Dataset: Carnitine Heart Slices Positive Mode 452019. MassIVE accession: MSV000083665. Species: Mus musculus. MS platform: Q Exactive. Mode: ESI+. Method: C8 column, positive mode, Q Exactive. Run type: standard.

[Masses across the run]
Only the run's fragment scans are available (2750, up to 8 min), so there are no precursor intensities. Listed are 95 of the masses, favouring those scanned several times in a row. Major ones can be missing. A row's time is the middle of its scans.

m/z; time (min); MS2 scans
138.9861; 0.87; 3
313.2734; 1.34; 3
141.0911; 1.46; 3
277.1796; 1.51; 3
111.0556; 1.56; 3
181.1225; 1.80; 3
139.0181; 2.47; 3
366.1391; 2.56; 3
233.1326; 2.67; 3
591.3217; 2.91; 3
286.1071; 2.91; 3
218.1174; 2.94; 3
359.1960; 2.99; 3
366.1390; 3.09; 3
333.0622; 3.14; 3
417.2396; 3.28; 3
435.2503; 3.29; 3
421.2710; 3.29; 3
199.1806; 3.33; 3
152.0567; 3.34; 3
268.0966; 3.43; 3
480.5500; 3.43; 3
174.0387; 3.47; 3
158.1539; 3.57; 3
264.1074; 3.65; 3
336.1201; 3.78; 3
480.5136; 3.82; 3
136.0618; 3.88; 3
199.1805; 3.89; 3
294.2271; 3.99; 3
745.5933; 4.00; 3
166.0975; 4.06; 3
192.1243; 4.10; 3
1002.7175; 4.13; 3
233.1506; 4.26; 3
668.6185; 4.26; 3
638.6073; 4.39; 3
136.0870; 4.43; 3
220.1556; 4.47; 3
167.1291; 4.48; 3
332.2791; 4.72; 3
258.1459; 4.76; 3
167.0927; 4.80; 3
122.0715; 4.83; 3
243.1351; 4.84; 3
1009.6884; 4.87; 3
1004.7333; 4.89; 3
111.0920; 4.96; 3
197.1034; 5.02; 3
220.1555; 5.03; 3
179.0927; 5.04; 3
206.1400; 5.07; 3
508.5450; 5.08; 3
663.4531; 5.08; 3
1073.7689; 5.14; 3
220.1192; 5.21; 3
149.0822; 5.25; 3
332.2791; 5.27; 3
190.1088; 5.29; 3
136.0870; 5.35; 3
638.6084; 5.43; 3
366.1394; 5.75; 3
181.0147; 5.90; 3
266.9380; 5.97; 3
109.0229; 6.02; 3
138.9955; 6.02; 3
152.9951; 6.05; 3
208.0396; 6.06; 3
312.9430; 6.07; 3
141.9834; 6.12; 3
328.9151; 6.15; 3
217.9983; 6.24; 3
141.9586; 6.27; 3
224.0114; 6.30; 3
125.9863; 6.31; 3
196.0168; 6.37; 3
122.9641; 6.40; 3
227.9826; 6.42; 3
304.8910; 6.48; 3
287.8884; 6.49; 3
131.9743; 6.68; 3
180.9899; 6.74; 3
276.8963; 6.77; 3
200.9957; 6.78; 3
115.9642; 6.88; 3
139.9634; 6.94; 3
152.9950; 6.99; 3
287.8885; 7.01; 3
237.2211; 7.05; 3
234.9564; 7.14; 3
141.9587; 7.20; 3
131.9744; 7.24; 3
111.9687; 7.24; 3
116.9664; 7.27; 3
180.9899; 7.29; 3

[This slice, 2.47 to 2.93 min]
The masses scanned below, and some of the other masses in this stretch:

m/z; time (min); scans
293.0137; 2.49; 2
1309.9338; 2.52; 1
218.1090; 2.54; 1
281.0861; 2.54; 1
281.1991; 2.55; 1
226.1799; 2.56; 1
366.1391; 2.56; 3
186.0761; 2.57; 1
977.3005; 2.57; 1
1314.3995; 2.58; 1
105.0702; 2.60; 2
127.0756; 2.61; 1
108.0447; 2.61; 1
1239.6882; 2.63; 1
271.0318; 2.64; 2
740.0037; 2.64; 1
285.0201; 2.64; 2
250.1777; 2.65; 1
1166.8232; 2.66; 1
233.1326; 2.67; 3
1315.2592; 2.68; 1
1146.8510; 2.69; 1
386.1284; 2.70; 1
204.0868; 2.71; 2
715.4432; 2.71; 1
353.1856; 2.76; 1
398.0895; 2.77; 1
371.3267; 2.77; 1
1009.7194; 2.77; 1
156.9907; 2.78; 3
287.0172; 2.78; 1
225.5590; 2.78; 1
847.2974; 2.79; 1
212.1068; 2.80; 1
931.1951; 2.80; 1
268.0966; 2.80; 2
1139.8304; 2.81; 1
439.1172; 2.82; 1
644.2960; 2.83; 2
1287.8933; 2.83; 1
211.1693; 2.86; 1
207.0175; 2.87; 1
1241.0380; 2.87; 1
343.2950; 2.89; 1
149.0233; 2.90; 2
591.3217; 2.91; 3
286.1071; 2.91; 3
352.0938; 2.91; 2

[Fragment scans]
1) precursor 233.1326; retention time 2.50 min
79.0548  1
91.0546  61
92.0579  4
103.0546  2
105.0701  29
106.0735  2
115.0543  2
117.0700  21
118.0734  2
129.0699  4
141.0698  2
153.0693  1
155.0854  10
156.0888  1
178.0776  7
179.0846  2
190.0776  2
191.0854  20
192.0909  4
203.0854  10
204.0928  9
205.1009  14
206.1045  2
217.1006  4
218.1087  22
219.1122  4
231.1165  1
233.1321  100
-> Composition C18H17+; not identified further. Possibly formed in the source.
Assigned peaks:
  91.0546 C7H7+ (loss of C11H10)
  105.0701 C8H9+ (loss of C10H8)
  117.0700 C9H9+ (loss of C9H8)
  129.0699 C10H9+ (loss of C8H8)
  155.0854 C12H11+ (loss of C6H6)
  178.0776 C14H10+•
  191.0854 C15H11+ (loss of C3H6)
  203.0854 C16H11+ (loss of C2H6)
  204.0928 C16H12+•
  205.1009 C16H13+ (loss of C2H4)
  217.1006 C17H13+ (loss of CH4)
  218.1087 C17H14+•
  233.1321 precursor

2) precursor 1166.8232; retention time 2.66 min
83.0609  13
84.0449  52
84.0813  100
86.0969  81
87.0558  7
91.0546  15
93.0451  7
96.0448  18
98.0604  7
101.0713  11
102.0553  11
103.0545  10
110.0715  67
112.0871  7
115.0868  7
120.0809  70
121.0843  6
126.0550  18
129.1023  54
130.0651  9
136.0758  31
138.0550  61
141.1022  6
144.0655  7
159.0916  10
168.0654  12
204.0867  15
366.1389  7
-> Small ions: 168.0654 C8H10NO3+, 159.0916 C10H11N2+, 144.0655 C6H10NO3+, 141.1022 C7H13N2O+, 138.0550 C7H8NO2+, 136.0758 C8H10NO+, 130.0651 C9H8N+, 129.1023 C6H13N2O+, 126.0550 C6H8NO2+, 120.0809 C8H10N+, 115.0868 C5H11N2O+, 112.0871 C5H10N3+, 110.0715 C5H8N3+, 103.0545 C8H7+, 102.0553 C4H8NO2+, 101.0713 C4H9N2O+, 98.0604 C5H8NO+, 96.0448 C5H6NO+, 93.0451 C5H5N2+, 91.0546 C7H7+, 87.0558 C3H7N2O+, 86.0969 C5H12N+, 84.0813 C5H10N+, 84.0449 C4H6NO+, 83.0609 C4H7N2+. Commonly read as 136.0758 (tyrosine immonium), 120.0809 (phenylalanine immonium), 110.0715 (histidine immonium), though other structures fit.

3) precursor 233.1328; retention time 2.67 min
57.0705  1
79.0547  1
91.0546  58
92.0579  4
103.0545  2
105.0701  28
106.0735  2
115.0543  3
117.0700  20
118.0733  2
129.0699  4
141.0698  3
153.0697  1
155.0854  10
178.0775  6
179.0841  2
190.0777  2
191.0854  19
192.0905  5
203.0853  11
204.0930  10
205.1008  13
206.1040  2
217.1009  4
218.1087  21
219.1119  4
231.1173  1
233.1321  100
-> Composition C18H17+; not identified further.
Ranked candidates:
  C=CC=C1c2ccccc2CCc2ccccc21 as [M+H]+: 0.11
  OCCC=C1c2ccccc2CCc2ccccc21 as [M+H-H2O]+: 0.03
  none of these: 0.86
Assigned peaks:
  91.0546 C7H7+ (loss of C11H10)
  105.0701 C8H9+ (loss of C10H8)
  115.0543 C9H7+ (loss of C9H10)
  117.0700 C9H9+ (loss of C9H8)
  129.0699 C10H9+ (loss of C8H8)
  141.0698 C11H9+ (loss of C7H8)
  155.0854 C12H11+ (loss of C6H6)
  178.0775 C14H10+•
  191.0854 C15H11+ (loss of C3H6)
  203.0853 C16H11+ (loss of C2H6)
  204.0930 C16H12+•
  205.1008 C16H13+ (loss of C2H4)
  217.1009 C17H13+ (loss of CH4)
  218.1087 C17H14+•
  233.1321 precursor

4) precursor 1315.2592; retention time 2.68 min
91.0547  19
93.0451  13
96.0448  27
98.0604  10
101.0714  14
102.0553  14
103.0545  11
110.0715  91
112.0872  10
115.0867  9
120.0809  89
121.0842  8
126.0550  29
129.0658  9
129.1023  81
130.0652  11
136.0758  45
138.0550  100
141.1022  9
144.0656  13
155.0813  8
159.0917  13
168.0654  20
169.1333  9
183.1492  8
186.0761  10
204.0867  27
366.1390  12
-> Small ions: 169.1333 C9H17N2O+, 168.0654 C8H10NO3+, 159.0917 C10H11N2+, 155.0813 C7H11N2O2+, 144.0656 C6H10NO3+, 141.1022 C7H13N2O+, 138.0550 C7H8NO2+, 136.0758 C8H10NO+, 130.0652 C9H8N+, 129.1023 C6H13N2O+, 129.0658 C5H9N2O2+, 126.0550 C6H8NO2+, 120.0809 C8H10N+, 115.0867 C5H11N2O+, 112.0872 C5H10N3+, 110.0715 C5H8N3+, 103.0545 C8H7+, 102.0553 C4H8NO2+, 101.0714 C4H9N2O+, 98.0604 C5H8NO+, 96.0448 C5H6NO+, 93.0451 C5H5N2+, 91.0547 C7H7+. Commonly read as 136.0758 (tyrosine immonium), 120.0809 (phenylalanine immonium), 110.0715 (histidine immonium), though other structures fit.

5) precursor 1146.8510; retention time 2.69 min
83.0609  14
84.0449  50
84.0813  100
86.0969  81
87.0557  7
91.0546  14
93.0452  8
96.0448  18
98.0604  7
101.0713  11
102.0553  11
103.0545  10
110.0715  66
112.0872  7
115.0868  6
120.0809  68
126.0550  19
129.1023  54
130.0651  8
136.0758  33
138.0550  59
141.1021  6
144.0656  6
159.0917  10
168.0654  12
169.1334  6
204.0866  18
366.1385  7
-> Small ions: 169.1334 C9H17N2O+, 168.0654 C8H10NO3+, 159.0917 C10H11N2+, 144.0656 C6H10NO3+, 141.1021 C7H13N2O+, 138.0550 C7H8NO2+, 136.0758 C8H10NO+, 130.0651 C9H8N+, 129.1023 C6H13N2O+, 126.0550 C6H8NO2+, 120.0809 C8H10N+, 115.0868 C5H11N2O+, 112.0872 C5H10N3+, 110.0715 C5H8N3+, 103.0545 C8H7+, 102.0553 C4H8NO2+, 101.0713 C4H9N2O+, 98.0604 C5H8NO+, 96.0448 C5H6NO+, 93.0452 C5H5N2+, 91.0546 C7H7+, 87.0557 C3H7N2O+, 86.0969 C5H12N+, 84.0813 C5H10N+, 84.0449 C4H6NO+, 83.0609 C4H7N2+. Commonly read as 136.0758 (tyrosine immonium), 120.0809 (phenylalanine immonium), 110.0715 (histidine immonium), though other structures fit.

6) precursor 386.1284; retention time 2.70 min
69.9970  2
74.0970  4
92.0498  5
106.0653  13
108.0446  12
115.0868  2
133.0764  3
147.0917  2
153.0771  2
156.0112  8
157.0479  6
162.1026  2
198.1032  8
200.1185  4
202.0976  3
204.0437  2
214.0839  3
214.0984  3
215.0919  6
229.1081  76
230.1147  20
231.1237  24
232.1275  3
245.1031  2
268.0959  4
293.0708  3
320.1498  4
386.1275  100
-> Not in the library, but it fragments like Sulfapyrazole (Cc1cc(NS(=O)(=O)c2ccc(N)cc2)n(-c2ccccc2)n1) offset by +57.0215 = +C2H3NO. Formula C18H19N5O3S, [M+H]+. The scaffold is a hypothesis.
Assigned peaks:
  92.0498 C6H6N+
  106.0653 C7H8N+
  108.0446 C6H6NO+
  133.0764 C8H9N2+
  156.0112 C6H6NO2S+
  202.0976 C11H12N3O+ (loss of C7H8N2O2S)
  214.0984 C12H12N3O+ (loss of C6H8N2O2S)
  215.0919 C11H11N4O+ (loss of C7H9NO2S)
  229.1081 C12H13N4O+ (loss of C6H7NO2S)
  231.1237 C12H15N4O+ (loss of C6H5NO2S)
  293.0708 C12H13N4O3S+ (loss of C6H7N)
  386.1275 precursor

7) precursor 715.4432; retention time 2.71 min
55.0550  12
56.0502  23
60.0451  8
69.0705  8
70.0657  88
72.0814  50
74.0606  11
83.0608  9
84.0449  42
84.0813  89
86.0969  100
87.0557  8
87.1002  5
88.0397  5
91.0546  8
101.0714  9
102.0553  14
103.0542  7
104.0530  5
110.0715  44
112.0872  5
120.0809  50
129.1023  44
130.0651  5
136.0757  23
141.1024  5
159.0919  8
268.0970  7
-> Small ions: 159.0919 C10H11N2+, 136.0757 C8H10NO+, 130.0651 C9H8N+, 129.1023 C6H13N2O+, 120.0809 C8H10N+, 112.0872 C5H10N3+, 110.0715 C5H8N3+, 103.0542 C8H7+, 102.0553 C4H8NO2+, 101.0714 C4H9N2O+, 91.0546 C7H7+, 88.0397 C3H6NO2+, 87.0557 C3H7N2O+, 86.0969 C5H12N+, 84.0813 C5H10N+, 84.0449 C4H6NO+, 83.0608 C4H7N2+, 74.0606 C3H8NO+. Commonly read as 136.0757 (tyrosine immonium), 120.0809 (phenylalanine immonium), 110.0715 (histidine immonium), though other structures fit.

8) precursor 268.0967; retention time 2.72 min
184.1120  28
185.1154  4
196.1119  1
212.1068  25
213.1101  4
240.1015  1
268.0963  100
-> Composition C16H14NO3+; not identified further. Likely class: Coumarins and derivatives. Possibly formed in the source.
Assigned peaks:
  184.1120 C13H14N+ (loss of C3O3)
  212.1068 C14H14NO+ (loss of C2O2)
  240.1015 C15H14NO2+ (loss of CO)
  268.0963 precursor

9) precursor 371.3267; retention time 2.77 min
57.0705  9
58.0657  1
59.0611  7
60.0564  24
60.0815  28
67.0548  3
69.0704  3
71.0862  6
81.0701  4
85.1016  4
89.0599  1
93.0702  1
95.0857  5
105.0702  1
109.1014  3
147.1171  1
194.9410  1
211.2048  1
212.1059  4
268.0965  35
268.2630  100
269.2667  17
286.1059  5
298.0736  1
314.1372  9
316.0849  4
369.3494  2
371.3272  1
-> Composition C21H43N2O3+; not identified further.
Assigned peaks:
  57.0705 C4H9+
  59.0611 C2H7N2+
  60.0815 C3H10N+
  71.0862 C5H11+
  81.0701 C6H9+
  95.0857 C7H11+
  268.2630 C17H34NO+ (loss of C4H9NO2)
  371.3272 precursor

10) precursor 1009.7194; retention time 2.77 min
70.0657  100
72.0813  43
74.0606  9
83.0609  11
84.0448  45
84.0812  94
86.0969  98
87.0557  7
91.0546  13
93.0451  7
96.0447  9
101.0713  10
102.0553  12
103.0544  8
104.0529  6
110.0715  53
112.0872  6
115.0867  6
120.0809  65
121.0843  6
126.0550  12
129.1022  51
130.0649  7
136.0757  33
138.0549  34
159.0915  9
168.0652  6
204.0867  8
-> Small ions: 168.0652 C8H10NO3+, 159.0915 C10H11N2+, 138.0549 C7H8NO2+, 136.0757 C8H10NO+, 130.0649 C9H8N+, 129.1022 C6H13N2O+, 126.0550 C6H8NO2+, 120.0809 C8H10N+, 115.0867 C5H11N2O+, 112.0872 C5H10N3+, 110.0715 C5H8N3+, 103.0544 C8H7+, 102.0553 C4H8NO2+, 101.0713 C4H9N2O+, 96.0447 C5H6NO+, 93.0451 C5H5N2+, 91.0546 C7H7+, 87.0557 C3H7N2O+, 86.0969 C5H12N+, 84.0812 C5H10N+, 84.0448 C4H6NO+, 83.0609 C4H7N2+. Commonly read as 136.0757 (tyrosine immonium), 120.0809 (phenylalanine immonium), 110.0715 (histidine immonium), though other structures fit.

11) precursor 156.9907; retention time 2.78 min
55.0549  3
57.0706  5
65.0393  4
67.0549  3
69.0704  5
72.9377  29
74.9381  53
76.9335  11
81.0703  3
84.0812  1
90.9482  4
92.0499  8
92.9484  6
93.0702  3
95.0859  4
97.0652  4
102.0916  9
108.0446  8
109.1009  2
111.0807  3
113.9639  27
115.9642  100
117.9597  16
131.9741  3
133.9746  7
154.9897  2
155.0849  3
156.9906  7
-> Likely inorganic or metal-containing ion.

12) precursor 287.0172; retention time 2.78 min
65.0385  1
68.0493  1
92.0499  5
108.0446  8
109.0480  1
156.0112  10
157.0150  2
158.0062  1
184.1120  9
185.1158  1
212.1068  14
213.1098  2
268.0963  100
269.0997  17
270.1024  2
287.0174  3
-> Best ion formula, uncertain: C10H10ClN4O2S+. The selected precursor is its M+2 isotope peak.

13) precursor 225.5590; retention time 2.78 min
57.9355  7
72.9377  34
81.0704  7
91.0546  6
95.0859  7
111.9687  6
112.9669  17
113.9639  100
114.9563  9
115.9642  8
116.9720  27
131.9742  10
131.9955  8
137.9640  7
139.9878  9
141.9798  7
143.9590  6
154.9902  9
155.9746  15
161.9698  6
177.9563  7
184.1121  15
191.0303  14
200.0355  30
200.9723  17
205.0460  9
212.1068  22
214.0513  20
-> Likely inorganic or metal-containing ion.

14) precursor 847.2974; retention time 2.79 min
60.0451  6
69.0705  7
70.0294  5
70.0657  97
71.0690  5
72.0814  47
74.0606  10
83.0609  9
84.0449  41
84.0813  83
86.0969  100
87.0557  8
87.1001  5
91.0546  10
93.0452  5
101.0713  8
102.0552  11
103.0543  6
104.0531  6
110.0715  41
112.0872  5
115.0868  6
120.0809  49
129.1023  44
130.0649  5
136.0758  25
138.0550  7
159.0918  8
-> Small ions: 159.0918 C10H11N2+, 138.0550 C7H8NO2+, 136.0758 C8H10NO+, 130.0649 C9H8N+, 129.1023 C6H13N2O+, 120.0809 C8H10N+, 115.0868 C5H11N2O+, 110.0715 C5H8N3+, 103.0543 C8H7+, 102.0552 C4H8NO2+, 101.0713 C4H9N2O+, 91.0546 C7H7+, 87.0557 C3H7N2O+, 86.0969 C5H12N+, 84.0813 C5H10N+, 84.0449 C4H6NO+, 83.0609 C4H7N2+. Commonly read as 136.0758 (tyrosine immonium), 120.0809 (phenylalanine immonium), 110.0715 (histidine immonium), though other structures fit.

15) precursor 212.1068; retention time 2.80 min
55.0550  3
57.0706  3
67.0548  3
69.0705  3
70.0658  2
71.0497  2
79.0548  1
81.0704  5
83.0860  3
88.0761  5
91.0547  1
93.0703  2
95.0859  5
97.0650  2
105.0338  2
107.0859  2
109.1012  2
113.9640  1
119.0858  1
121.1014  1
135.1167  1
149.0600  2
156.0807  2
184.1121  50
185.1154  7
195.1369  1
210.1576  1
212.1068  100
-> Likely formula C14H13NO ([M+H]+, ion C14H14NO+).
Assigned peaks:
  55.0550 C4H7+ (loss of C10H7NO)
  57.0706 C4H9+ (loss of C10H5NO)
  67.0548 C5H7+ (loss of C9H7NO)
  69.0705 C5H9+ (loss of C9H5NO)
  81.0704 C6H9+ (loss of C8H5NO)
  93.0703 C7H9+ (loss of C7H5NO)
  105.0338 C7H5O+ (loss of C7H9N)
  184.1121 C13H14N+ (loss of CO)
  212.1068 precursor

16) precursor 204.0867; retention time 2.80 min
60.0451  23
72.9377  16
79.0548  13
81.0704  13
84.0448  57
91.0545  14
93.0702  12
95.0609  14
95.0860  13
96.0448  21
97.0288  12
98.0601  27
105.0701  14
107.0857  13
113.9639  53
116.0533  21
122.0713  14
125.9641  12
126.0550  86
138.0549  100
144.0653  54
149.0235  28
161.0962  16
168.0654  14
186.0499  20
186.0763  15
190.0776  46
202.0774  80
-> Neutral losses: H2O to 186.0763, 2 H2O to 168.0654, C2H4O2 to 144.0653. Small ions: 144.0653 C6H10NO3+, 138.0549 C7H8NO2+, 126.0550 C6H8NO2+, 122.0713 C6H8N3+, 98.0601 C5H8NO+, 97.0288 C5H5O2+, 96.0448 C5H6NO+, 95.0609 C5H7N2+, 84.0448 C4H6NO+. Commonly read as 84.0448 (glutamate or glutamine fragment), though other structures fit.

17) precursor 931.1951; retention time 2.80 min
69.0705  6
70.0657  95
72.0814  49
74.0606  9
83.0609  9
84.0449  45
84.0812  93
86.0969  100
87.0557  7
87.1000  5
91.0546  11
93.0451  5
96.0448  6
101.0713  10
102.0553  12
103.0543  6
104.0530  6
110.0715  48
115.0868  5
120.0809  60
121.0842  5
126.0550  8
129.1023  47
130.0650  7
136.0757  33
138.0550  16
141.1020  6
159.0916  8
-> Small ions: 159.0916 C10H11N2+, 141.1020 C7H13N2O+, 138.0550 C7H8NO2+, 136.0757 C8H10NO+, 130.0650 C9H8N+, 129.1023 C6H13N2O+, 126.0550 C6H8NO2+, 120.0809 C8H10N+, 115.0868 C5H11N2O+, 110.0715 C5H8N3+, 103.0543 C8H7+, 102.0553 C4H8NO2+, 101.0713 C4H9N2O+, 96.0448 C5H6NO+, 93.0451 C5H5N2+, 91.0546 C7H7+, 87.0557 C3H7N2O+, 86.0969 C5H12N+, 84.0812 C5H10N+, 84.0449 C4H6NO+, 83.0609 C4H7N2+. Commonly read as 136.0757 (tyrosine immonium), 120.0809 (phenylalanine immonium), 110.0715 (histidine immonium), though other structures fit.

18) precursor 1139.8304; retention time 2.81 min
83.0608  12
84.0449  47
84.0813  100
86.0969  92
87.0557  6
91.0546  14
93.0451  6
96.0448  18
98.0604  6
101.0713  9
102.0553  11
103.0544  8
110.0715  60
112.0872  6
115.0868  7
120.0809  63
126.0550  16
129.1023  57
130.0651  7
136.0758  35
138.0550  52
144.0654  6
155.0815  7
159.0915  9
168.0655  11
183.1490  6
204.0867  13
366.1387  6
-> Small ions: 168.0655 C8H10NO3+, 159.0915 C10H11N2+, 155.0815 C7H11N2O2+, 144.0654 C6H10NO3+, 138.0550 C7H8NO2+, 136.0758 C8H10NO+, 130.0651 C9H8N+, 129.1023 C6H13N2O+, 126.0550 C6H8NO2+, 120.0809 C8H10N+, 115.0868 C5H11N2O+, 112.0872 C5H10N3+, 110.0715 C5H8N3+, 103.0544 C8H7+, 102.0553 C4H8NO2+, 101.0713 C4H9N2O+, 98.0604 C5H8NO+, 96.0448 C5H6NO+, 93.0451 C5H5N2+, 91.0546 C7H7+, 87.0557 C3H7N2O+, 86.0969 C5H12N+, 84.0813 C5H10N+, 84.0449 C4H6NO+, 83.0608 C4H7N2+. Commonly read as 136.0758 (tyrosine immonium), 120.0809 (phenylalanine immonium), 110.0715 (histidine immonium), though other structures fit.

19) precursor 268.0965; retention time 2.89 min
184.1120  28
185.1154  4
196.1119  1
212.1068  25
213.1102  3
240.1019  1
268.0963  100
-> Composition C16H14NO3+; not identified further. Possibly formed in the source.
Assigned peaks:
  184.1120 C13H14N+ (loss of C3O3)
  212.1068 C14H14NO+ (loss of C2O2)
  268.0963 precursor

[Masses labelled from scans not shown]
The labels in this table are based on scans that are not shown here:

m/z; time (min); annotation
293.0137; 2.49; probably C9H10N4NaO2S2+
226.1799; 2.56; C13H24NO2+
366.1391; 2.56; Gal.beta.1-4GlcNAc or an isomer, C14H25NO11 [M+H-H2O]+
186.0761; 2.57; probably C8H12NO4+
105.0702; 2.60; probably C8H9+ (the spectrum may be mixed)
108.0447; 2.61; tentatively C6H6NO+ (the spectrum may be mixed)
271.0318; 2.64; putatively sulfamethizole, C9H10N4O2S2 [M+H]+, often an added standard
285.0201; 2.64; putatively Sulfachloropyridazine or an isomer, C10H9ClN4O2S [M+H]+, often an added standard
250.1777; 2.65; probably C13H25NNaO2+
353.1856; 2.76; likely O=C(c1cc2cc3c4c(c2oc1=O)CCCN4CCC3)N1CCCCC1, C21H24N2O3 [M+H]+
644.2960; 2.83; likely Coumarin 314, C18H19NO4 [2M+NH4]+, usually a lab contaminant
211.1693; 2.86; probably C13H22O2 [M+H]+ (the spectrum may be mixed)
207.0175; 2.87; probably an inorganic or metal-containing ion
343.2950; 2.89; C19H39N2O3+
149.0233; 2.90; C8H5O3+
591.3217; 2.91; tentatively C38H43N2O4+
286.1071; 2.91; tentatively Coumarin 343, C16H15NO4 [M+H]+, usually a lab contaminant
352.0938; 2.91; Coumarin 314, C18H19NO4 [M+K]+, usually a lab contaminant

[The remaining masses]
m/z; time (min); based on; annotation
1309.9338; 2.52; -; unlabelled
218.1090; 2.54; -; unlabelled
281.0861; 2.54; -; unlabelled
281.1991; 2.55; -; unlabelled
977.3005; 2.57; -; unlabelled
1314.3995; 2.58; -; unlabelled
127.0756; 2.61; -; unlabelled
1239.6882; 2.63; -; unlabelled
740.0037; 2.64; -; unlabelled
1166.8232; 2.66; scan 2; unlabelled
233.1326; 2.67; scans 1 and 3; C18H17+
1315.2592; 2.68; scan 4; unlabelled
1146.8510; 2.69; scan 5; unlabelled
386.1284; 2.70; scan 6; probably C18H19N5O3S [M+H]+
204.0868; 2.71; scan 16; unlabelled
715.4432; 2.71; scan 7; unlabelled
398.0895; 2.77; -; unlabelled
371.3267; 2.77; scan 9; C21H43N2O3+
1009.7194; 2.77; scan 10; unlabelled
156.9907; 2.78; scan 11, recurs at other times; probably an inorganic or metal-containing ion (perhaps background, or a peak's tail)
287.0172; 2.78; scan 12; perhaps an isotope peak of C10H10ClN4O2S+
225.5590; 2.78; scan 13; probably an inorganic or metal-containing ion
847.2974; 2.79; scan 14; unlabelled
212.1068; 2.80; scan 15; probably C14H13NO [M+H]+
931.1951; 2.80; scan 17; unlabelled
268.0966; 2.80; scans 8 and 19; C16H14NO3+
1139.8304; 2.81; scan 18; unlabelled
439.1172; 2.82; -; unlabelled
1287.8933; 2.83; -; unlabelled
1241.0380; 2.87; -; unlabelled